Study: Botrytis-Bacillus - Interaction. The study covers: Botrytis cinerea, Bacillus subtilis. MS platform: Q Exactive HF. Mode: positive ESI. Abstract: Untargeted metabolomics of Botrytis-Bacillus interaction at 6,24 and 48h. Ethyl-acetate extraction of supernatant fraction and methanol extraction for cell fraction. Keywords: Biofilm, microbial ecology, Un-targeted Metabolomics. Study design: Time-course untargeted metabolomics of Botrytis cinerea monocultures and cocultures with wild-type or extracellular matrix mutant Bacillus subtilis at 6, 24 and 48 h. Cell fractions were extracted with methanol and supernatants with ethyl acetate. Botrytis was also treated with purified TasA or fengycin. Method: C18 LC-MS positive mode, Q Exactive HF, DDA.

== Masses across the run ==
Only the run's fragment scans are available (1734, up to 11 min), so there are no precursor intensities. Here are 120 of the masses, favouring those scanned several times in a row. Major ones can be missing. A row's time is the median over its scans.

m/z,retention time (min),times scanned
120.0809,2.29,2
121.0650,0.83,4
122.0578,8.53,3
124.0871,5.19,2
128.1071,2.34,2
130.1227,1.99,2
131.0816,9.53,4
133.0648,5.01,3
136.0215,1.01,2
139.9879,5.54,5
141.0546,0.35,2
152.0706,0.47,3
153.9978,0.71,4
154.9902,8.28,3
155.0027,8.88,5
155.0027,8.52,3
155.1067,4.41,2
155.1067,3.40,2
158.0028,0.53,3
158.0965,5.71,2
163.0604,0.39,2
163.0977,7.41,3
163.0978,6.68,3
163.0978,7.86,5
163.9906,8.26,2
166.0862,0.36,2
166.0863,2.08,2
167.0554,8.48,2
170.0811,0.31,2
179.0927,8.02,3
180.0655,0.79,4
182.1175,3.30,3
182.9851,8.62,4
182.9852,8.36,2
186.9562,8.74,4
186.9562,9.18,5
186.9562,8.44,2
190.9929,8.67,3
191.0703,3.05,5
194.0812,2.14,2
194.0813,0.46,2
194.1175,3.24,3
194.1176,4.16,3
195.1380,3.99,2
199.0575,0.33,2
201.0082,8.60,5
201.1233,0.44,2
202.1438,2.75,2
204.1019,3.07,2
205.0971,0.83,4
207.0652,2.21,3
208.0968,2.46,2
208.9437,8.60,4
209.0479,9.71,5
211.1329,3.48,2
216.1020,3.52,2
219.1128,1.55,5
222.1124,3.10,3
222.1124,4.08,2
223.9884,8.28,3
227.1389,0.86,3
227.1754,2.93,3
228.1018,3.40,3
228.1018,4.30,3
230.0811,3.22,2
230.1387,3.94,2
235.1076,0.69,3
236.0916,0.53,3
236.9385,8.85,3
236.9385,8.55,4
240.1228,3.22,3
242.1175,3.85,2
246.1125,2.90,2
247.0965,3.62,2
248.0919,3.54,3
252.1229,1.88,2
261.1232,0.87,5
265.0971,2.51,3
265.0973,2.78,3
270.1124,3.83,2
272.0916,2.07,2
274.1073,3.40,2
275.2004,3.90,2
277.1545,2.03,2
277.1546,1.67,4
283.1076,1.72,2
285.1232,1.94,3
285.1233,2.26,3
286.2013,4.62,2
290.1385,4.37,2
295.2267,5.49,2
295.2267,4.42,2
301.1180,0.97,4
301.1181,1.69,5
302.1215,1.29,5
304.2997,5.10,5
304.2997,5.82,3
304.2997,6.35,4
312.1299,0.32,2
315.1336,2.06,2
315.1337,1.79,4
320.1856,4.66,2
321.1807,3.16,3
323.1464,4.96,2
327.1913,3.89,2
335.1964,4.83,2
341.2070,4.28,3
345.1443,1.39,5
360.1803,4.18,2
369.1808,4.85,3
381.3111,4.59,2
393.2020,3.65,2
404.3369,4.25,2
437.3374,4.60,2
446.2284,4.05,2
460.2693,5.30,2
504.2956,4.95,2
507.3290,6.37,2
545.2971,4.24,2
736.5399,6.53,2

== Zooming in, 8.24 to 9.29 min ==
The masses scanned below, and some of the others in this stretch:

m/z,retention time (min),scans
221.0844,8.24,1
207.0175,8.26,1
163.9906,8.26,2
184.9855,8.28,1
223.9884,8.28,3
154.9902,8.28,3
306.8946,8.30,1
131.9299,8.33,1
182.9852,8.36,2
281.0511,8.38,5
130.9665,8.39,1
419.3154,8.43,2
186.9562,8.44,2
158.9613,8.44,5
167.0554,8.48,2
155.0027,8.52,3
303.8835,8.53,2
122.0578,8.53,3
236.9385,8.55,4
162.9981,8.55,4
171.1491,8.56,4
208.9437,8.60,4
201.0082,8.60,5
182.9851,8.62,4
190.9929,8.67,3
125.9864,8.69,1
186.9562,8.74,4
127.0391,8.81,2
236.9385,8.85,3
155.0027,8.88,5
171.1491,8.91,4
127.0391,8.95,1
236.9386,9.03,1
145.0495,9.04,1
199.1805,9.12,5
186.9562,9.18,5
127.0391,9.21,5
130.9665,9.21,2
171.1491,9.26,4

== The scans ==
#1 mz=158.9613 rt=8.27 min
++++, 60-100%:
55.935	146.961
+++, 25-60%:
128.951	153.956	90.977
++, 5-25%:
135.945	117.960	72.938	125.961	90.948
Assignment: Reads as salt cluster ion. Confidence 0.80.

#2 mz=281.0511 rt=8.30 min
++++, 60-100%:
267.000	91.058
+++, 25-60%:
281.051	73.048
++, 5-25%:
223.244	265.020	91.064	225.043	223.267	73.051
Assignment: Reads as siloxane background ion. Confidence 0.95.

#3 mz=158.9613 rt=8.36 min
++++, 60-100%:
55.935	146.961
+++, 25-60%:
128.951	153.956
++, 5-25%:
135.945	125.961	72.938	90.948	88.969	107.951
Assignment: Reads as salt cluster ion. Confidence 0.80.

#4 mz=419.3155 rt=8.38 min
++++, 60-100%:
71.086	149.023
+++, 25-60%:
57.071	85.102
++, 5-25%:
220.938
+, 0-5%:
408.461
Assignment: Ion C26H43O4+, likely [M+H]+ of C26H42O4; structure open. Confidence 0.98. Likely class: Benzene and substituted derivatives.
Peak assignments: m/z 149.023 C8H5O3+; m/z 85.102 C6H13+; m/z 71.086 C5H11+; m/z 57.071 C4H9+

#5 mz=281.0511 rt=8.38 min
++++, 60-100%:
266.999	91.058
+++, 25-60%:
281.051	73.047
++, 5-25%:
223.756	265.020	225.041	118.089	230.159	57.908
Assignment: Reads as siloxane background ion. Confidence 0.95.

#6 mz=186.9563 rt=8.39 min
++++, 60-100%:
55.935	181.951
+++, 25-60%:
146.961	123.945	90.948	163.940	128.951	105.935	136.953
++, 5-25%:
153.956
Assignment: Reads as inorganic or metal-containing ion. Confidence 0.80.

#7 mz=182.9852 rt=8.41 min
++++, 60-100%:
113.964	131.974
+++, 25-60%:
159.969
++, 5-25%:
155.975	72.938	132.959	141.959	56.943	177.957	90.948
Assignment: Reads as inorganic or metal-containing ion. Confidence 0.80.

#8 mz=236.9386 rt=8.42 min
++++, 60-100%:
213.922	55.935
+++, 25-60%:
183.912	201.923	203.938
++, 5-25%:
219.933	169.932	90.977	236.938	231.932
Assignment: Reads as inorganic or metal-containing ion. Confidence 0.80.

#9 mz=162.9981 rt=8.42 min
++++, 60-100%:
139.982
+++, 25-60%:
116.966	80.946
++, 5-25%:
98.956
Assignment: Reads as inorganic or metal-containing ion. Confidence 0.80.

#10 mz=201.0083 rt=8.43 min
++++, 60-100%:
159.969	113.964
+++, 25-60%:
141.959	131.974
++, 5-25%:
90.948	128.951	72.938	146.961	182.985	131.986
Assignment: Reads as inorganic or metal-containing ion. Confidence 0.80.

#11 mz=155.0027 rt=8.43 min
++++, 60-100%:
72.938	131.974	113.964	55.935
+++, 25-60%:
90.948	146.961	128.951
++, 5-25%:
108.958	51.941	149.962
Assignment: Reads as inorganic or metal-containing ion. Confidence 0.80.

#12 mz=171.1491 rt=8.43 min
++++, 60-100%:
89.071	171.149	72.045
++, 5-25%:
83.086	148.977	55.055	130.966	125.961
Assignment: Ion C9H19N2O+, likely [M+H]+ of C9H18N2O; structure open. Confidence 0.90.
Peak assignments: m/z 171.149 precursor; m/z 89.071 C3H9N2O+ (C6H10 lost); m/z 83.086 C6H11+ (C3H8N2O lost); m/z 72.045 C3H6NO+ (C6H13N lost); m/z 55.055 C4H7+
Chance of each structure for C9H18N2O [M+H]+: 3-Cyclohexyl-1,1-dimethylurea, CN(C)C(=O)NC1CCCCC1 (0.28); other (0.72)

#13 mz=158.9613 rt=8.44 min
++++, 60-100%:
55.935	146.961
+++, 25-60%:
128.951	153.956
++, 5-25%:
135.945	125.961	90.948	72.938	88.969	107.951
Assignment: Reads as salt cluster ion. Confidence 0.80.

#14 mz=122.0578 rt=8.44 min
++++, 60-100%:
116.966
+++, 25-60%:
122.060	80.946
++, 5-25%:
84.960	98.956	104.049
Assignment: Reads as inorganic or metal-containing ion. Confidence 0.80.

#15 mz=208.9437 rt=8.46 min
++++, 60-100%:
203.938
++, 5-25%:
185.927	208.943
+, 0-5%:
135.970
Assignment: Reads as inorganic or metal-containing ion. A better scan would help confirm this. Confidence 0.78.

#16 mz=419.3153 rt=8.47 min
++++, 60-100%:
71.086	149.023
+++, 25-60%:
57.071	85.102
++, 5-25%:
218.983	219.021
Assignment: Ion C26H43O4+, likely [M+H]+ of C26H42O4; structure open. Confidence 0.97. Likely class: Benzene and substituted derivatives.
Peak assignments: m/z 149.023 C8H5O3+; m/z 85.102 C6H13+; m/z 71.086 C5H11+; m/z 57.071 C4H9+

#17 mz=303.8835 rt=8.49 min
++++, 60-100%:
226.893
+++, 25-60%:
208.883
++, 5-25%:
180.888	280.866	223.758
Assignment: Reads as inorganic or metal-containing ion. Confidence 0.80.

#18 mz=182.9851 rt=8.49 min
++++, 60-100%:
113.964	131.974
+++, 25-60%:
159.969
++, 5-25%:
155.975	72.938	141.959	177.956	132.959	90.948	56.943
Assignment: Reads as inorganic or metal-containing ion. Confidence 0.80.

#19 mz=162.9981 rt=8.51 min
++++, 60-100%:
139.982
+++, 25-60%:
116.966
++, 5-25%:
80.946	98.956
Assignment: Reads as inorganic or metal-containing ion. Confidence 0.80.

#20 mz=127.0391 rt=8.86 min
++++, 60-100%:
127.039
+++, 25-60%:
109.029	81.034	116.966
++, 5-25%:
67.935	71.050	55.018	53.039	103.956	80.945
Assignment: Ion formula C6H7O3+; adduct and structure open. Confidence 1.00.
Peak assignments: m/z 127.039 precursor; m/z 109.029 C6H5O2+ (H2O lost); m/z 81.034 C5H5O+ (CH2O2 lost); m/z 71.050 C4H7O+ (C2O2 lost); m/z 55.018 C3H3O+ (C3H4O2 lost); m/z 53.039 C4H5+ (C2H2O3 lost)

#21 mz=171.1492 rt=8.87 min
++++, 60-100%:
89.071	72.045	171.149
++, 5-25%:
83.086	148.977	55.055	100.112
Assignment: Ion C9H19N2O+, likely [M+H]+ of C9H18N2O; structure open. Confidence 0.90.
Peak assignments: m/z 171.149 precursor; m/z 100.112 C6H14N+ (C3H5NO lost); m/z 89.071 C3H9N2O+ (C6H10 lost); m/z 83.086 C6H11+ (C3H8N2O lost); m/z 72.045 C3H6NO+ (C6H13N lost); m/z 55.055 C4H7+
Chance of each structure for C9H18N2O [M+H]+: 3-Cyclohexyl-1,1-dimethylurea, CN(C)C(=O)NC1CCCCC1 (0.28); other (0.72)

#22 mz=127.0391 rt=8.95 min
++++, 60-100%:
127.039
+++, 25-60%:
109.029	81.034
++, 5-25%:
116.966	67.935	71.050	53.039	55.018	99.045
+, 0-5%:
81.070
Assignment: Ion formula C6H7O3+; adduct and structure open. Confidence 1.00.
Peak assignments: m/z 127.039 precursor; m/z 109.029 C6H5O2+ (H2O lost); m/z 99.045 C5H7O2+ (CO lost); m/z 81.034 C5H5O+ (CH2O2 lost); m/z 71.050 C4H7O+ (C2O2 lost); m/z 55.018 C3H3O+ (C3H4O2 lost); m/z 53.039 C4H5+ (C2H2O3 lost)

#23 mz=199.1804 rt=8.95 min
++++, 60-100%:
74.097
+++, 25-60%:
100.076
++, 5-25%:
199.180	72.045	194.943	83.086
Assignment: Ion C11H23N2O+, likely [M+H]+ of C11H22N2O; structure open. Confidence 0.96. Likely class: Organic carbonic acids and derivatives.
Peak assignments: m/z 199.180 precursor; m/z 100.076 C5H10NO+ (C6H13N lost); m/z 83.086 C6H11+; m/z 74.097 C4H12N+; m/z 72.045 C3H6NO+
Chance of each structure for C11H22N2O [M+H]+: 3-cyclohexyl-1,1-diethylurea, CCN(CC)C(=O)NC1CCCCC1 (0.20); other (0.80)

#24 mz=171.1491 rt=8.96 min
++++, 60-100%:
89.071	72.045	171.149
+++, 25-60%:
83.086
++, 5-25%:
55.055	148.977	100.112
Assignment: Ion C9H19N2O+, likely [M+H]+ of C9H18N2O; structure open. Confidence 0.90.
Peak assignments: m/z 171.149 precursor; m/z 100.112 C6H14N+ (C3H5NO lost); m/z 89.071 C3H9N2O+ (C6H10 lost); m/z 83.086 C6H11+ (C3H8N2O lost); m/z 72.045 C3H6NO+ (C6H13N lost); m/z 55.055 C4H7+
Chance of each structure for C9H18N2O [M+H]+: 3-Cyclohexyl-1,1-dimethylurea, CN(C)C(=O)NC1CCCCC1 (0.28); other (0.72)

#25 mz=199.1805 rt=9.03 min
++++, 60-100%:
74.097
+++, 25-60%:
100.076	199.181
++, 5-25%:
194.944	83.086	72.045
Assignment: Ion C11H23N2O+, likely [M+H]+ of C11H22N2O; structure open. Confidence 0.95. Likely class: Organic carbonic acids and derivatives.
Peak assignments: m/z 199.181 precursor; m/z 100.076 C5H10NO+ (C6H13N lost); m/z 83.086 C6H11+; m/z 74.097 C4H12N+; m/z 72.045 C3H6NO+
Chance of each structure for C11H22N2O [M+H]+: 3-cyclohexyl-1,1-diethylurea, CCN(CC)C(=O)NC1CCCCC1 (0.20); other (0.80)

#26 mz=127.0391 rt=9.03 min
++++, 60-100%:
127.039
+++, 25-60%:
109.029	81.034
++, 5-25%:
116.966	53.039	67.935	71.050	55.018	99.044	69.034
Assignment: Ion formula C6H7O3+; adduct and structure open. Confidence 1.00.
Peak assignments: m/z 127.039 precursor; m/z 109.029 C6H5O2+ (H2O lost); m/z 99.044 C5H7O2+ (CO lost); m/z 81.034 C5H5O+ (CH2O2 lost); m/z 71.050 C4H7O+ (C2O2 lost); m/z 69.034 C4H5O+ (C2H2O2 lost); m/z 55.018 C3H3O+ (C3H4O2 lost); m/z 53.039 C4H5+ (C2H2O3 lost)

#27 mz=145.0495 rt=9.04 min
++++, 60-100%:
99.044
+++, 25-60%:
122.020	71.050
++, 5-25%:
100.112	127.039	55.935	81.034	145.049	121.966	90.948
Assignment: Ion formula C6H9O4+; adduct and structure open. May be an in-source fragment. Confidence 1.00.
Peak assignments: m/z 145.049 precursor; m/z 127.039 C6H7O3+ (H2O lost); m/z 99.044 C5H7O2+ (CH2O2 lost); m/z 81.034 C5H5O+ (CH2O2 + H2O lost); m/z 71.050 C4H7O+ (C2H2O3 lost)

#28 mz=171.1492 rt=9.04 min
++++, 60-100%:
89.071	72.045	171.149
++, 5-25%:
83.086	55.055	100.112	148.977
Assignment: Ion C9H19N2O+, likely [M+H]+ of C9H18N2O; structure open. Confidence 0.90.
Peak assignments: m/z 171.149 precursor; m/z 100.112 C6H14N+ (C3H5NO lost); m/z 89.071 C3H9N2O+ (C6H10 lost); m/z 83.086 C6H11+ (C3H8N2O lost); m/z 72.045 C3H6NO+ (C6H13N lost); m/z 55.055 C4H7+
Chance of each structure for C9H18N2O [M+H]+: 3-Cyclohexyl-1,1-dimethylurea, CN(C)C(=O)NC1CCCCC1 (0.28); other (0.72)

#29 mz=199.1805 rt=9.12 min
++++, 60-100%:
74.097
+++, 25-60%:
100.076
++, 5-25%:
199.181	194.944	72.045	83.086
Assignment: Ion C11H23N2O+, likely [M+H]+ of C11H22N2O; structure open. Confidence 0.95. Likely class: Organic carbonic acids and derivatives.
Peak assignments: m/z 199.181 precursor; m/z 100.076 C5H10NO+ (C6H13N lost); m/z 83.086 C6H11+; m/z 74.097 C4H12N+; m/z 72.045 C3H6NO+
Chance of each structure for C11H22N2O [M+H]+: 3-cyclohexyl-1,1-diethylurea, CCN(CC)C(=O)NC1CCCCC1 (0.20); other (0.80)

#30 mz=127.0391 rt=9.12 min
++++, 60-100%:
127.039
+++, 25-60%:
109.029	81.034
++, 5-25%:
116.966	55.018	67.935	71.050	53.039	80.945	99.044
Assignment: Ion formula C6H7O3+; adduct and structure open. Confidence 1.00.
Peak assignments: m/z 127.039 precursor; m/z 109.029 C6H5O2+ (H2O lost); m/z 99.044 C5H7O2+ (CO lost); m/z 81.034 C5H5O+ (CH2O2 lost); m/z 71.050 C4H7O+ (C2O2 lost); m/z 55.018 C3H3O+ (C3H4O2 lost); m/z 53.039 C4H5+ (C2H2O3 lost)

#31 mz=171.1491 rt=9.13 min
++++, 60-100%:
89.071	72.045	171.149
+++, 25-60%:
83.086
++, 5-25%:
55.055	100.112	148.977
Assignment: Ion C9H19N2O+, likely [M+H]+ of C9H18N2O; structure open. Confidence 0.91.
Peak assignments: m/z 171.149 precursor; m/z 100.112 C6H14N+ (C3H5NO lost); m/z 89.071 C3H9N2O+ (C6H10 lost); m/z 83.086 C6H11+ (C3H8N2O lost); m/z 72.045 C3H6NO+ (C6H13N lost); m/z 55.055 C4H7+
Chance of each structure for C9H18N2O [M+H]+: 3-Cyclohexyl-1,1-dimethylurea, CN(C)C(=O)NC1CCCCC1 (0.28); other (0.72)

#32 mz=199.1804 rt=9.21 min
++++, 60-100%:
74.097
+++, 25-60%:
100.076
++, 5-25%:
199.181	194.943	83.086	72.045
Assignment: Ion C11H23N2O+, likely [M+H]+ of C11H22N2O; structure open. Confidence 0.95. Likely class: Organic carbonic acids and derivatives.
Peak assignments: m/z 199.181 precursor; m/z 100.076 C5H10NO+ (C6H13N lost); m/z 83.086 C6H11+; m/z 74.097 C4H12N+; m/z 72.045 C3H6NO+
Chance of each structure for C11H22N2O [M+H]+: 3-cyclohexyl-1,1-diethylurea, CCN(CC)C(=O)NC1CCCCC1 (0.20); other (0.80)

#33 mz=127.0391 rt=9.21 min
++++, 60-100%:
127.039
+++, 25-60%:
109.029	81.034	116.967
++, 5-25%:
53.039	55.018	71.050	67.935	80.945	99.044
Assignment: Ion formula C6H7O3+; adduct and structure open. Confidence 1.00.
Peak assignments: m/z 127.039 precursor; m/z 109.029 C6H5O2+ (H2O lost); m/z 99.044 C5H7O2+ (CO lost); m/z 81.034 C5H5O+ (CH2O2 lost); m/z 71.050 C4H7O+ (C2O2 lost); m/z 55.018 C3H3O+ (C3H4O2 lost); m/z 53.039 C4H5+ (C2H2O3 lost)

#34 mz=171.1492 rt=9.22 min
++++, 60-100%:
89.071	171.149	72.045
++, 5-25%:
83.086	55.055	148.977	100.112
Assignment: Ion C9H19N2O+, likely [M+H]+ of C9H18N2O; structure open. Confidence 0.90.
Peak assignments: m/z 171.149 precursor; m/z 100.112 C6H14N+ (C3H5NO lost); m/z 89.071 C3H9N2O+ (C6H10 lost); m/z 83.086 C6H11+ (C3H8N2O lost); m/z 72.045 C3H6NO+ (C6H13N lost); m/z 55.055 C4H7+
Chance of each structure for C9H18N2O [M+H]+: 3-Cyclohexyl-1,1-dimethylurea, CN(C)C(=O)NC1CCCCC1 (0.28); other (0.72)

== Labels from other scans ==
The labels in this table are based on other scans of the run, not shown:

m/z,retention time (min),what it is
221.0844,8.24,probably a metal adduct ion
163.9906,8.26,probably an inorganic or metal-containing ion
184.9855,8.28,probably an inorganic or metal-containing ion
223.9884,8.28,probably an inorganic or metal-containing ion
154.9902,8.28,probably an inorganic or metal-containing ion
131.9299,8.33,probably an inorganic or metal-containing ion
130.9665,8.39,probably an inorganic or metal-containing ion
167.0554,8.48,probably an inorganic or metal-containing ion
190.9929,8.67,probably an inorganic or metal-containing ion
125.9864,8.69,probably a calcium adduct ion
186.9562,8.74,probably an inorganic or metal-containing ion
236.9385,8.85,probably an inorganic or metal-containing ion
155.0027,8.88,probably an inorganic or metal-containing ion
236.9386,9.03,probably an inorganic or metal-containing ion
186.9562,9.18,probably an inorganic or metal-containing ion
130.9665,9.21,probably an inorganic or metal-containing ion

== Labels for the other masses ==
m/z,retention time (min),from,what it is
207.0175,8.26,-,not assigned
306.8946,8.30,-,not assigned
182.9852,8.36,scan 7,probably an inorganic or metal-containing ion
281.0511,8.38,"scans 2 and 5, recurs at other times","probably a siloxane background ion (perhaps background, or a peak's tail)"
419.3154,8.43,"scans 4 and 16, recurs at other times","probably C26H42O4 [M+H]+ (perhaps background, or a peak's tail)"
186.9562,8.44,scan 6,probably an inorganic or metal-containing ion
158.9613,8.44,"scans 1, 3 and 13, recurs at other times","probably a salt cluster ion (perhaps background, or a peak's tail)"
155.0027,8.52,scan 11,probably an inorganic or metal-containing ion
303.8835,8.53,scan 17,probably an inorganic or metal-containing ion
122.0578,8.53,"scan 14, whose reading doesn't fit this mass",not assigned
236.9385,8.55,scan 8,probably an inorganic or metal-containing ion
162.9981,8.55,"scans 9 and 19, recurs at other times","probably an inorganic or metal-containing ion (perhaps background, or a peak's tail)"
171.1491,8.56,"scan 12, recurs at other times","probably C9H18N2O [M+H]+ (perhaps background, or a peak's tail)"
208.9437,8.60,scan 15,probably an inorganic or metal-containing ion
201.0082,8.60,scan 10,probably an inorganic or metal-containing ion
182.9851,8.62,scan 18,probably an inorganic or metal-containing ion
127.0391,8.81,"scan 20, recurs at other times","C6H7O3+ (perhaps background, or a peak's tail)"
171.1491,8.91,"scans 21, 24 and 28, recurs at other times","probably C9H18N2O [M+H]+ (perhaps background, or a peak's tail)"
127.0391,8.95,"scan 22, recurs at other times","C6H7O3+ (perhaps background, or a peak's tail)"
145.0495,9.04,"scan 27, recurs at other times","C6H9O4+ (perhaps background, or a peak's tail)"
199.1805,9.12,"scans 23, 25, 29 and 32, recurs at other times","probably C11H22N2O [M+H]+ (perhaps background, or a peak's tail)"
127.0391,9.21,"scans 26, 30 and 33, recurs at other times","C6H7O3+ (perhaps background, or a peak's tail)"
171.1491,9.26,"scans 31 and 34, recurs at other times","probably C9H18N2O [M+H]+ (perhaps background, or a peak's tail)"